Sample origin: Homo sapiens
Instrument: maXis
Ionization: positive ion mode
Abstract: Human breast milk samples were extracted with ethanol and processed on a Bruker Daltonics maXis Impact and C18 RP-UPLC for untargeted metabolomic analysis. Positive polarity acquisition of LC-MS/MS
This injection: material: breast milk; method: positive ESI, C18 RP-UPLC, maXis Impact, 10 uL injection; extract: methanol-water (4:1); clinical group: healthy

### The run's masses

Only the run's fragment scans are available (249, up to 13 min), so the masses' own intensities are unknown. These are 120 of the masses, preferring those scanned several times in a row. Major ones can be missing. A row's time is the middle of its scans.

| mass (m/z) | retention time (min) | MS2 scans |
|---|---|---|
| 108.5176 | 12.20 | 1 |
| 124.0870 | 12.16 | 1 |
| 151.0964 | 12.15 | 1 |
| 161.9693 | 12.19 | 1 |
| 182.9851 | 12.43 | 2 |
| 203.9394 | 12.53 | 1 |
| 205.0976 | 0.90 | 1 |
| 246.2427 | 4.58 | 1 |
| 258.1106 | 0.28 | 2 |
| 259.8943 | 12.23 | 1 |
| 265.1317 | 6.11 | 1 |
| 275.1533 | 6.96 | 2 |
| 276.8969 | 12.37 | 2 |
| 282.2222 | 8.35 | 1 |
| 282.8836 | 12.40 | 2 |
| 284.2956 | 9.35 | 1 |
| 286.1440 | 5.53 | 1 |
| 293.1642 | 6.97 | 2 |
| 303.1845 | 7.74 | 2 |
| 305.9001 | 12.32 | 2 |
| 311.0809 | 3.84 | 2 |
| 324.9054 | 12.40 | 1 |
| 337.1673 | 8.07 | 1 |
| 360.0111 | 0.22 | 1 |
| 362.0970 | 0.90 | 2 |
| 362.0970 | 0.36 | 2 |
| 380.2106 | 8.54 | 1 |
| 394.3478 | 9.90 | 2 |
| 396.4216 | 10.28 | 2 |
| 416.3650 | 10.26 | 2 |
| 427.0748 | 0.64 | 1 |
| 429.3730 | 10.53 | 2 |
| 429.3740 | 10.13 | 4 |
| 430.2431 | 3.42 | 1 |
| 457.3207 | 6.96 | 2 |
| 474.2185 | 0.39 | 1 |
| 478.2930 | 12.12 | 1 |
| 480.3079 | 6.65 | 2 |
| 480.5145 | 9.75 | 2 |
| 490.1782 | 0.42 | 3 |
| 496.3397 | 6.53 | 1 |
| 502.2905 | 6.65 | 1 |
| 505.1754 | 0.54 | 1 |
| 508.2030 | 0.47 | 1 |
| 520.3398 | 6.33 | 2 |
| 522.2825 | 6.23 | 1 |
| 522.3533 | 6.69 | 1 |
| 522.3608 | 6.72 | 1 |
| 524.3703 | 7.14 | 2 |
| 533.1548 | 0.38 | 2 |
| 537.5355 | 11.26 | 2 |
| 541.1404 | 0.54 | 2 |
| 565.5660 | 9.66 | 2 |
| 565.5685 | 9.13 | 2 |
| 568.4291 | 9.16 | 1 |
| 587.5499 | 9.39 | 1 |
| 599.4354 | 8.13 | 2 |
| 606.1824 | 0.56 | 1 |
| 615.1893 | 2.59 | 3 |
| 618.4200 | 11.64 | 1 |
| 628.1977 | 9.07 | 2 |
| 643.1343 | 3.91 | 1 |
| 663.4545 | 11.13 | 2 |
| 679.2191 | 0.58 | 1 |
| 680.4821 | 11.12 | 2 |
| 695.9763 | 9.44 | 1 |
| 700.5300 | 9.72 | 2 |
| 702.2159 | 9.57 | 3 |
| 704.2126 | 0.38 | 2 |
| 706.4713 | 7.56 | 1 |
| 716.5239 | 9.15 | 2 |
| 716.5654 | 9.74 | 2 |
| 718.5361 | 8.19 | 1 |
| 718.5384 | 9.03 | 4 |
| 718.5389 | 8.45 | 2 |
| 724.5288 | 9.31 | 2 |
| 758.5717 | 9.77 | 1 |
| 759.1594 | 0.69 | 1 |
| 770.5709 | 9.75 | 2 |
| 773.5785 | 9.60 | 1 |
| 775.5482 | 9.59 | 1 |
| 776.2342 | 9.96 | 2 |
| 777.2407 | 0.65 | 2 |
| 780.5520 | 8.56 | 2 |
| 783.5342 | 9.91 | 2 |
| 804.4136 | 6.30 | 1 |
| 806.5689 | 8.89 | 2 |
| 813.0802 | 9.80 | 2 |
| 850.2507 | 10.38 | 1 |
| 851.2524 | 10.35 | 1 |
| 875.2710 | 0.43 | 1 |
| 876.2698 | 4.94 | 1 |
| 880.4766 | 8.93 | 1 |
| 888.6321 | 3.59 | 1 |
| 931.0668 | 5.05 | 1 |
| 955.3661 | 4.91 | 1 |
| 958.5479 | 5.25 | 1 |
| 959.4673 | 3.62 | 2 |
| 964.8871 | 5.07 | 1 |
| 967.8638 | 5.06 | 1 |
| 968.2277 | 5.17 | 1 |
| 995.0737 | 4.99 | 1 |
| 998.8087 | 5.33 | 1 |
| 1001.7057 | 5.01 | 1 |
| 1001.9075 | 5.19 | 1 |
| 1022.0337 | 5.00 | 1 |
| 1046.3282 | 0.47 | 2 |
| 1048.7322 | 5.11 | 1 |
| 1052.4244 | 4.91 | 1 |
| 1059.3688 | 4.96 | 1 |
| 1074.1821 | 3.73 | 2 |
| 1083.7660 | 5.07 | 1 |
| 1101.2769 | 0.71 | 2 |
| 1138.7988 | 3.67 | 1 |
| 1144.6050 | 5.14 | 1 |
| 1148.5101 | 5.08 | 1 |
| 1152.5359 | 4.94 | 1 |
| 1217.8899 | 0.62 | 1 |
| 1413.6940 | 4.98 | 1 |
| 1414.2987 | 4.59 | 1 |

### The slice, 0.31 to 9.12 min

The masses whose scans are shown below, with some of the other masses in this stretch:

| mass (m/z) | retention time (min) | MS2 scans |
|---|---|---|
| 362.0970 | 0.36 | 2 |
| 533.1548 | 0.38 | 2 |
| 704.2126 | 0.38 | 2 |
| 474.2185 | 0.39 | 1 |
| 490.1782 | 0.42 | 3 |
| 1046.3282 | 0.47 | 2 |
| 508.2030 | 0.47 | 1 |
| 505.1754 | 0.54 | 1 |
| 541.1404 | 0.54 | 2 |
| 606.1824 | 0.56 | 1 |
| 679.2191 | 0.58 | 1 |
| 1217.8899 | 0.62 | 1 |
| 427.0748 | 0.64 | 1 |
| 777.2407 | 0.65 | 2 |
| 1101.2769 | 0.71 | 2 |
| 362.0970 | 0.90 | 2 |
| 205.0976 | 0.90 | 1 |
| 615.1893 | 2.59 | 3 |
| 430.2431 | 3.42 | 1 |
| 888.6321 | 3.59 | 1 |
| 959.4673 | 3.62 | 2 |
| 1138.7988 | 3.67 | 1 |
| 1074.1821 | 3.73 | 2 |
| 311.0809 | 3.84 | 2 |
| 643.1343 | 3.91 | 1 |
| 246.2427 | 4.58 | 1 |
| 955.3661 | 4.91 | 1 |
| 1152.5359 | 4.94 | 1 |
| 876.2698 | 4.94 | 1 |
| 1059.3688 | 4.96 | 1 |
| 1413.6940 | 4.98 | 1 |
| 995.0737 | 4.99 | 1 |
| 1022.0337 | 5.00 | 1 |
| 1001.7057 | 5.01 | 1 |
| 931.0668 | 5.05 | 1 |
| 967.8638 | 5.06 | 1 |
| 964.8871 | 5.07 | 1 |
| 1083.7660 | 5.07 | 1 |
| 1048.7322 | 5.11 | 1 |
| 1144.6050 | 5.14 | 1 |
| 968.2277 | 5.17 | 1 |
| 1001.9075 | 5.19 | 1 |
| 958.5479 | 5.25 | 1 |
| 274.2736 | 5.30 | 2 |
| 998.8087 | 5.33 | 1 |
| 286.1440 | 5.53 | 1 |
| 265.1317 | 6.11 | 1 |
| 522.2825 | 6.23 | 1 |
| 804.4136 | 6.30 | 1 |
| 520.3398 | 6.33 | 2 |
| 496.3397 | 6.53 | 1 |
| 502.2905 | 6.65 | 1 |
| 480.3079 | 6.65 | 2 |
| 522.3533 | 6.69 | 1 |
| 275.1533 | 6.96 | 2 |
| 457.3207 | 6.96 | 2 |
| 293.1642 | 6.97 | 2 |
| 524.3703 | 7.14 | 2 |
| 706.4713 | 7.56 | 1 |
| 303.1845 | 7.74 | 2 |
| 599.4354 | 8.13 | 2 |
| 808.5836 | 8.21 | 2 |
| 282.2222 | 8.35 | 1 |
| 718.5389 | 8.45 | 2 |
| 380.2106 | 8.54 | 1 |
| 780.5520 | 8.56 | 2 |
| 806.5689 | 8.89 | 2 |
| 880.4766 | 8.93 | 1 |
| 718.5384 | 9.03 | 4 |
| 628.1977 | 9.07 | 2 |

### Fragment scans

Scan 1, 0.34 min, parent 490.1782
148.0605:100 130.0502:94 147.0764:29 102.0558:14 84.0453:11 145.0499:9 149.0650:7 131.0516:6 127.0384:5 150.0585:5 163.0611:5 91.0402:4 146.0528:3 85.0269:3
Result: Probably not a sample metabolite as such: magnesium adduct ion, MgC17H30N4O11+. Confidence 0.56.

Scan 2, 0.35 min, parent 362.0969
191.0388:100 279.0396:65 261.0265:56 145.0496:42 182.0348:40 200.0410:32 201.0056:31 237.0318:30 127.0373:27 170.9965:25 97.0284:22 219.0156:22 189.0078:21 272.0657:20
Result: Losses from the precursor: C6H12O6 to 182.0348. Small ions: 97.0284 C5H5O2+. No formula scored well. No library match.

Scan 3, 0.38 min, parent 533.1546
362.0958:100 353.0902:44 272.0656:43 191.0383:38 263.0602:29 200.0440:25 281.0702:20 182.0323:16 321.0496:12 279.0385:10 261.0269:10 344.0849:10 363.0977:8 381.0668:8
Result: Losses from the precursor: C6H12O6 to 353.0902. Candidate ion formulas, none certain: C20H29N4O11S+ 0.18. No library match.

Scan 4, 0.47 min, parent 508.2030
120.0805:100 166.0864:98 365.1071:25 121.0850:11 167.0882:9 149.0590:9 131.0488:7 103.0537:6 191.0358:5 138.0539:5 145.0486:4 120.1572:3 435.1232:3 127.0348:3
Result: Small ions: 120.0805 C8H10N+, 103.0537 C8H7+. No formula scored well. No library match.

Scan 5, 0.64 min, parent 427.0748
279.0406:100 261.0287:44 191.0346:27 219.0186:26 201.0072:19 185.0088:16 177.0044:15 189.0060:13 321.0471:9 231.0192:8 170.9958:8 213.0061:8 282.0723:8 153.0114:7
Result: Candidate ion formulas, none certain: C16H19N4O6S2+ 0.09. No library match.

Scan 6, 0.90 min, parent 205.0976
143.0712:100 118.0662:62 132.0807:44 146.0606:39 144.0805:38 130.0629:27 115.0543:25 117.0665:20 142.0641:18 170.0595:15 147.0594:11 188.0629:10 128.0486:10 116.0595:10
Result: Ion formula C11H13N2O2+; adduct and structure open. This scan alone may not settle the call.

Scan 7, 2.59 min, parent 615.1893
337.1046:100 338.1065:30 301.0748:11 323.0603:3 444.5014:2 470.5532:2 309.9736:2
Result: No formula scored well. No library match.

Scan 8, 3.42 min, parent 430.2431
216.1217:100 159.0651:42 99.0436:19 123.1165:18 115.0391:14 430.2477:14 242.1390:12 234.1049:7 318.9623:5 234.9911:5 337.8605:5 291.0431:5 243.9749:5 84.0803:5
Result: Best ion formula, uncertain: C21H36NO8+. This scan alone may not settle the call. Confidence 0.69.
Peaks:
- 84.0803 = C5H10N+
- 99.0436 = C5H7O2+
- 115.0391 = C5H7O3+
- 123.1165 = C9H15+
- 159.0651 = C7H11O4+
- 242.1390 = C12H20NO4+
- 430.2477 = precursor

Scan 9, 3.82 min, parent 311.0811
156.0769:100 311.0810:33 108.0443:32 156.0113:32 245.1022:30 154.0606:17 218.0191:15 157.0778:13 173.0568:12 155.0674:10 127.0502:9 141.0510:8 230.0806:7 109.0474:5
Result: [M+H]+ of C12H14N4O4S, probably Sulfadimethoxine, COc1cc(NS(=O)(=O)c2ccc(N)cc2)nc(OC)n1. Confidence 0.76.
Possible structures for C12H14N4O4S [M+H]+ (probability):
- Sulfadimethoxine, COc1cc(NS(=O)(=O)c2ccc(N)cc2)nc(OC)n1 (0.76)
- sulphamoprine, COc1cc(OC)nc(NS(=O)(=O)c2ccc(N)cc2)n1 (0.09)
- Sulfadoxine, COc1ncnc(NS(=O)(=O)c2ccc(N)cc2)c1OC (0.05)
- not listed (0.10)
Peaks:
- 108.0443 = C6H6NO+
- 127.0502 = C5H7N2O2+
- 154.0606 = C6H8N3O2+
- 156.0113 = C6H6NO2S+
- 156.0769 = C6H10N3O2+
- 245.1022 = C12H13N4O2+
- 311.0810 = precursor

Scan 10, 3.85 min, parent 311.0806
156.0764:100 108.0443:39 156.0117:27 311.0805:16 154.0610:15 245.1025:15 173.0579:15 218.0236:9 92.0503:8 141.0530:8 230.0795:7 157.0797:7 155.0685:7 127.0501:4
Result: [M+H]+ of C12H14N4O4S, probably Sulfadimethoxine, COc1cc(NS(=O)(=O)c2ccc(N)cc2)nc(OC)n1. Confidence 0.79. Likely class: Benzene and substituted derivatives.
Possible structures for C12H14N4O4S [M+H]+ (probability):
- Sulfadimethoxine, COc1cc(NS(=O)(=O)c2ccc(N)cc2)nc(OC)n1 (0.79)
- sulphamoprine, COc1cc(OC)nc(NS(=O)(=O)c2ccc(N)cc2)n1 (0.09)
- Sulfadoxine, COc1ncnc(NS(=O)(=O)c2ccc(N)cc2)c1OC (0.05)
- not listed (0.07)
Peaks:
- 92.0503 = C6H6N+
- 108.0443 = C6H6NO+
- 154.0610 = C6H8N3O2+
- 156.0117 = C6H6NO2S+
- 156.0764 = C6H10N3O2+
- 173.0579 = C9H7N3O+•
- 218.0236 = C6H8N3O4S+
- 245.1025 = C12H13N4O2+
- 311.0805 = precursor

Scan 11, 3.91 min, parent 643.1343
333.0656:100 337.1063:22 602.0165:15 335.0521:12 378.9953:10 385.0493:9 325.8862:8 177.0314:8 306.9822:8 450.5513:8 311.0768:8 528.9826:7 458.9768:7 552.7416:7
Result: Comes out with scan 9, and the two masses fit one molecule, C12H14N4O4S, as [M+H]+ there and [2M+Na]+ here. That would make the ion C24H28N8NaO8S2+.
Peaks:
- 458.9768 = C14H8N6NaO7S2+

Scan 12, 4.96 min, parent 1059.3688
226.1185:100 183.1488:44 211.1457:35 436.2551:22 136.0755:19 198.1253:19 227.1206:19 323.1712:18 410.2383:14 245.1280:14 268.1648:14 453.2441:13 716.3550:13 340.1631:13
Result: No formula scored well. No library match.

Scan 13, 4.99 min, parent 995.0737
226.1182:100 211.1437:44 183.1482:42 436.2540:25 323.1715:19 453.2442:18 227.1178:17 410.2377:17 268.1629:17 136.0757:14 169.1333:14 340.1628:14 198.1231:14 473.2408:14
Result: Small ions: 136.0757 C8H10NO+. No formula scored well. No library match.

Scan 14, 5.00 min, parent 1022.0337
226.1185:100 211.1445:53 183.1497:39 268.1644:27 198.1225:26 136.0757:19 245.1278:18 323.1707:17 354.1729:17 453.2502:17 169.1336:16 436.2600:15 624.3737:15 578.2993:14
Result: Small ions: 169.1336 C9H17N2O+, 136.0757 C8H10NO+. No formula scored well. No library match.

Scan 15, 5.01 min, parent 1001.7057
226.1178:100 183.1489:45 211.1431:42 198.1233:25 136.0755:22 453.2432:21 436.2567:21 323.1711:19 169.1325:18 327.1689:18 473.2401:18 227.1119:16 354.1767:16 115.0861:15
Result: Small ions: 115.0861 C5H11N2O+. No formula scored well. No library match.

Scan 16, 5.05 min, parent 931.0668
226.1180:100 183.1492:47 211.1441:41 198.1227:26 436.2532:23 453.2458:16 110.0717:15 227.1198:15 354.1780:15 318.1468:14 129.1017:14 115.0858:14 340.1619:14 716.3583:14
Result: Small ions: 115.0858 C5H11N2O+. No formula scored well. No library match.

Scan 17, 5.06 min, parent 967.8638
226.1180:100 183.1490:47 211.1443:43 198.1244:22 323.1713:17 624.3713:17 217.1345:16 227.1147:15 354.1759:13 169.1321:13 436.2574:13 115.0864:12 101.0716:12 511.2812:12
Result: Small ions: 115.0864 C5H11N2O+, 101.0716 C4H9N2O+. No formula scored well. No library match.

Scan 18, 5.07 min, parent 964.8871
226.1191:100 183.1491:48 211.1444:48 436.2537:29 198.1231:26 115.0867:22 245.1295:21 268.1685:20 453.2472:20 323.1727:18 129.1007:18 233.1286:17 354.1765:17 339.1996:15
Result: Small ions: 115.0867 C5H11N2O+. No formula scored well. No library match.

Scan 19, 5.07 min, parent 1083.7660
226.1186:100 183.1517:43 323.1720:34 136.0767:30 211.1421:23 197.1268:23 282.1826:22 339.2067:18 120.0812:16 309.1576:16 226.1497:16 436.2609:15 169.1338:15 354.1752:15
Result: Small ions: 169.1338 C9H17N2O+, 120.0812 C8H10N+. No formula scored well. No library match.

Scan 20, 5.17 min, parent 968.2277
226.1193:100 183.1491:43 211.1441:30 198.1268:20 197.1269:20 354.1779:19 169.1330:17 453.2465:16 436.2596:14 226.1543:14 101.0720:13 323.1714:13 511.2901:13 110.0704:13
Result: No formula scored well. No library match.

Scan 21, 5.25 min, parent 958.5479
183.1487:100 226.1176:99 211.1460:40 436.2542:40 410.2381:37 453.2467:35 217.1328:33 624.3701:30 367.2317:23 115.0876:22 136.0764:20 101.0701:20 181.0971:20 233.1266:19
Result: Small ions: 136.0764 C8H10NO+, 101.0701 C4H9N2O+. No formula scored well. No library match.

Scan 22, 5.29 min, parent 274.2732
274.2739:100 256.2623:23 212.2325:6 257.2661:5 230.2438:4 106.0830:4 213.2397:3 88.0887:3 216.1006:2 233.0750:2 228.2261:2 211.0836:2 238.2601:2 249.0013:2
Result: Ion formula C16H36NO2+; adduct and structure open. This scan alone may not settle the call. Confidence 0.93.
Possible structures (probability):
- Palmitic acid, CCCCCCCCCCCCCCCC(=O)O as [M+NH4]+ (0.27)
- Lauryldiethanolamine, CCCCCCCCCCCCN(CCO)CCO as [M+H]+ (0.12)
- Methyl pentadecanoate, CCCCCCCCCCCCCCC(=O)OC as [M+NH4]+ (0.03)
- 3-(tridecylamino)propane-1,2-diol, CCCCCCCCCCCCCNCC(O)CO as [M+H]+ (0.03)
- not listed (0.55)
Peaks:
- 256.2623 = C16H34NO+
- 274.2739 = precursor

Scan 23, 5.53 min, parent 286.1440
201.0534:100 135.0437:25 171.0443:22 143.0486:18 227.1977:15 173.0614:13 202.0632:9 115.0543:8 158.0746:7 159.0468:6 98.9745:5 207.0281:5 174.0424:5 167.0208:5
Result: Ion formula C17H20NO3+; adduct and structure open. This scan alone may not settle the call.

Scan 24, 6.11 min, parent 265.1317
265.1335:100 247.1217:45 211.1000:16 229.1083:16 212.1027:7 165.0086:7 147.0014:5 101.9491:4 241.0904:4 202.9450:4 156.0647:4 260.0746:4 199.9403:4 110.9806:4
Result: Losses from the precursor: H2O to 247.1217, 3 H2O to 211.1000. No formula scored well. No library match.

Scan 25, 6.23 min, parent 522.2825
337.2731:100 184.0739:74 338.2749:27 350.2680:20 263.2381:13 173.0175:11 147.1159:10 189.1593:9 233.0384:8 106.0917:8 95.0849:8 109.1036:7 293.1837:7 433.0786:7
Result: Probably LPS 18:2, C24H44NO9P, as [M+H]+. Confidence 0.76.
Peaks:
- 95.0849 = C7H11+
- 147.1159 = C11H15+
- 184.0739 = C5H15NO4P+
- 263.2381 = C18H31O+
- 337.2731 = C21H37O3+
- 350.2680 = C21H36NO3+

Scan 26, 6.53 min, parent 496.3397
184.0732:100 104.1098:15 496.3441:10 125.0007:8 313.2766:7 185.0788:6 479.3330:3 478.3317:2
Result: Ion formula C24H51NO7P+; adduct and structure open. This scan alone may not settle the call. Confidence 0.97.
Peaks:
- 125.0007 = C2H6O4P+
- 184.0732 = C5H15NO4P+
- 496.3441 = precursor

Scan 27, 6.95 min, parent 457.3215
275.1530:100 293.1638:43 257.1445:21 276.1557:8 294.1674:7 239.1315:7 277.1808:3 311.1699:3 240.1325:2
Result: Candidate ion formulas, none certain: C31H41N2O+ 0.47. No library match.

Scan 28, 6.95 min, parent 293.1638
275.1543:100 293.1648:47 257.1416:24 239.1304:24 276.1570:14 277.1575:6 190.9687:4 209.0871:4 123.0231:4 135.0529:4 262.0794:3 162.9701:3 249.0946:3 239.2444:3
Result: Losses from the precursor: H2O to 275.1543. Candidate ion formulas, none certain: C19H21N2O+ 0.92. The first would be C19H20N2O as [M+H]+. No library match.

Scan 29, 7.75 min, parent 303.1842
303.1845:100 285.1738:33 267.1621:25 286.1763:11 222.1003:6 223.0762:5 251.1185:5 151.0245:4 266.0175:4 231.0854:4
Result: Losses from the precursor: H2O to 285.1738, 2 H2O to 267.1621. No formula scored well. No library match.

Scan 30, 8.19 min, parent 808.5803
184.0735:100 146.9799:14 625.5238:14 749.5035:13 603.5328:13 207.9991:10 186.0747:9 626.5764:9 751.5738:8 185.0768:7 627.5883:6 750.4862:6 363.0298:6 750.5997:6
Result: Best ion formula, uncertain: C44H84NNaO8P+. Confidence 0.66.
Peaks:
- 207.9991 = C3H8NNaO6P+

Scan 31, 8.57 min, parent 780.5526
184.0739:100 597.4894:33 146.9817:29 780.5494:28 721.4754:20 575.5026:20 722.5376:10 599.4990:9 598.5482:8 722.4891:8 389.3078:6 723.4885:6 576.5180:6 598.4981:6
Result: Best ion formula, uncertain: C42H80NNaO8P+. Confidence 0.62. Likely class: Glycerophospholipids.
Peaks:
- 146.9817 = C2H5NaO4P+
- 597.4894 = C39H65O4+
- 599.4990 = C37H68NaO4+
- 721.4754 = C39H71NaO8P+
- 780.5494 = precursor

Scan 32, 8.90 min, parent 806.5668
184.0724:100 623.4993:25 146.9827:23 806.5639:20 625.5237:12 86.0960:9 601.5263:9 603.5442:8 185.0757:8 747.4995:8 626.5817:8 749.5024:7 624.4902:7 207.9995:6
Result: Ion C46H81NO8P+, likely [M+H]+ of C46H80NO8P; structure open. Confidence 0.89.
Peaks:
- 86.0960 = C5H12N+
- 184.0724 = C5H15NO4P+
- 207.9995 = C5H7NO6P+
- 623.4993 = C34H72O7P+
- 625.5237 = C44H67NO+•
- 747.4995 = C43H72O8P+
- 806.5639 = precursor

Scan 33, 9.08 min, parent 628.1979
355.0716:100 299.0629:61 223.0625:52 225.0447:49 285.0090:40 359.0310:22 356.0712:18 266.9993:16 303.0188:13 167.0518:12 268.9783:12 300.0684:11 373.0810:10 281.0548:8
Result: Reads as siloxane background ion. Confidence 0.95.

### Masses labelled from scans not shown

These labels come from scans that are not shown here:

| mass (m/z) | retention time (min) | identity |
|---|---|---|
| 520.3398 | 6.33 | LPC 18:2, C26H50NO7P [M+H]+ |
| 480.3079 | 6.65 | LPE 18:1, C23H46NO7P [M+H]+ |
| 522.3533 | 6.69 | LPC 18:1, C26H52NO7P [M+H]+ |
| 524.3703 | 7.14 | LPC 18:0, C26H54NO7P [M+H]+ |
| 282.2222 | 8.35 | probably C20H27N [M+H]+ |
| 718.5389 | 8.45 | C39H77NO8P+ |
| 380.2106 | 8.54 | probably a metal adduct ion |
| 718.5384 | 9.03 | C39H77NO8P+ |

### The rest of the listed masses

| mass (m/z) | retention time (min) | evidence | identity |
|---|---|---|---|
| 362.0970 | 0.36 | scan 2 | unassigned |
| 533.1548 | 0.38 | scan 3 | unassigned |
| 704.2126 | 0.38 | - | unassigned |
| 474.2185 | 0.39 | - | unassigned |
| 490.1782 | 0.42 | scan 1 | probably a magnesium adduct ion |
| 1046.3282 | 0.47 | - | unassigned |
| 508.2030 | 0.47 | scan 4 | unassigned |
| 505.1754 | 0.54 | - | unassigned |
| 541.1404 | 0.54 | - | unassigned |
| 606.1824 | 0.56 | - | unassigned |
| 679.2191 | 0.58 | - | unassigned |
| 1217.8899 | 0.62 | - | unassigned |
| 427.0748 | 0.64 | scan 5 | unassigned |
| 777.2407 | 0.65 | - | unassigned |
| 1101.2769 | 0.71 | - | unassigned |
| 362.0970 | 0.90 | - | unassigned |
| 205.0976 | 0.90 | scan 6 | probably C11H13N2O2+ |
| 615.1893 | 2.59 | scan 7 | unassigned |
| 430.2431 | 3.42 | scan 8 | tentatively C21H36NO8+ |
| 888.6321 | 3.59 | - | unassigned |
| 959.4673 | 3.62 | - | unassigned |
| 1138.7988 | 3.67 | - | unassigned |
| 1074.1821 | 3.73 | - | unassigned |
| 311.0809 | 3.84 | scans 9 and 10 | likely Sulfadimethoxine, C12H14N4O4S [M+H]+, often an added standard |
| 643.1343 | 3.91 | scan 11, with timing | probably [2M+Na]+ of the molecule that gives 311.0809 (likely Sulfadimethoxine), often an added standard |
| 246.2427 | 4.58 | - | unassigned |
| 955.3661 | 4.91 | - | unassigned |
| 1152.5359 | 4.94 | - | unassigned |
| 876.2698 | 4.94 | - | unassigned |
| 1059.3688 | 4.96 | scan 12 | unassigned |
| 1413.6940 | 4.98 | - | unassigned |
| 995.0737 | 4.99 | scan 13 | unassigned |
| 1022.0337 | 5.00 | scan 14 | unassigned |
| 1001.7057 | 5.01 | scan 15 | unassigned |
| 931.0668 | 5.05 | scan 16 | unassigned |
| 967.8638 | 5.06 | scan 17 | unassigned |
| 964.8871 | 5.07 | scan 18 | unassigned |
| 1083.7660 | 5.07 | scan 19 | unassigned |
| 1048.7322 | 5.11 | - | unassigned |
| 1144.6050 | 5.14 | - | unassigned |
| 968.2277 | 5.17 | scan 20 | unassigned |
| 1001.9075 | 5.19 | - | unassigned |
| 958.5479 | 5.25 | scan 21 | unassigned |
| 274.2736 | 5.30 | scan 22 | probably C16H36NO2+ |
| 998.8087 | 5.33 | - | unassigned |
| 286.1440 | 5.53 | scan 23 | probably C17H20NO3+ |
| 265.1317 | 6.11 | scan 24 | unassigned |
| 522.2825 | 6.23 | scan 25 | likely LPS 18:2, C24H44NO9P [M+H]+ |
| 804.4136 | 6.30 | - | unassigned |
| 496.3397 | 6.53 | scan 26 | probably C24H51NO7P+ |
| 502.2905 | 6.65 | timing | probably [M+Na]+ of the molecule that gives 480.3079 (LPE 18:1) |
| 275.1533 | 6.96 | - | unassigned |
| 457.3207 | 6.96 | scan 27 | unassigned |
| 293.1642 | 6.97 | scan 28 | unassigned |
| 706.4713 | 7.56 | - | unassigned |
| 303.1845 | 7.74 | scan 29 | unassigned |
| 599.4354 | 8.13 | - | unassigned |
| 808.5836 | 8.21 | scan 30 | tentatively C44H84NNaO8P+ |
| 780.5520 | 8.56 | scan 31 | tentatively C42H80NNaO8P+ |
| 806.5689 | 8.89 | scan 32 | probably C46H80NO8P [M+H]+ |
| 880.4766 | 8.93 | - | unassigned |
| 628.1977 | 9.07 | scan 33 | probably a siloxane background ion |

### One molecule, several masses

- At 3.84 min, 2 masses probably come from one molecule, likely Sulfadimethoxine (C12H14N4O4S), often an added standard: 311.0809 [M+H]+ and 643.1343 [2M+Na]+.
- At 6.65 min, 2 masses probably come from one molecule, LPE 18:1 (C23H46NO7P): 480.3079 [M+H]+ and 502.2905 [M+Na]+.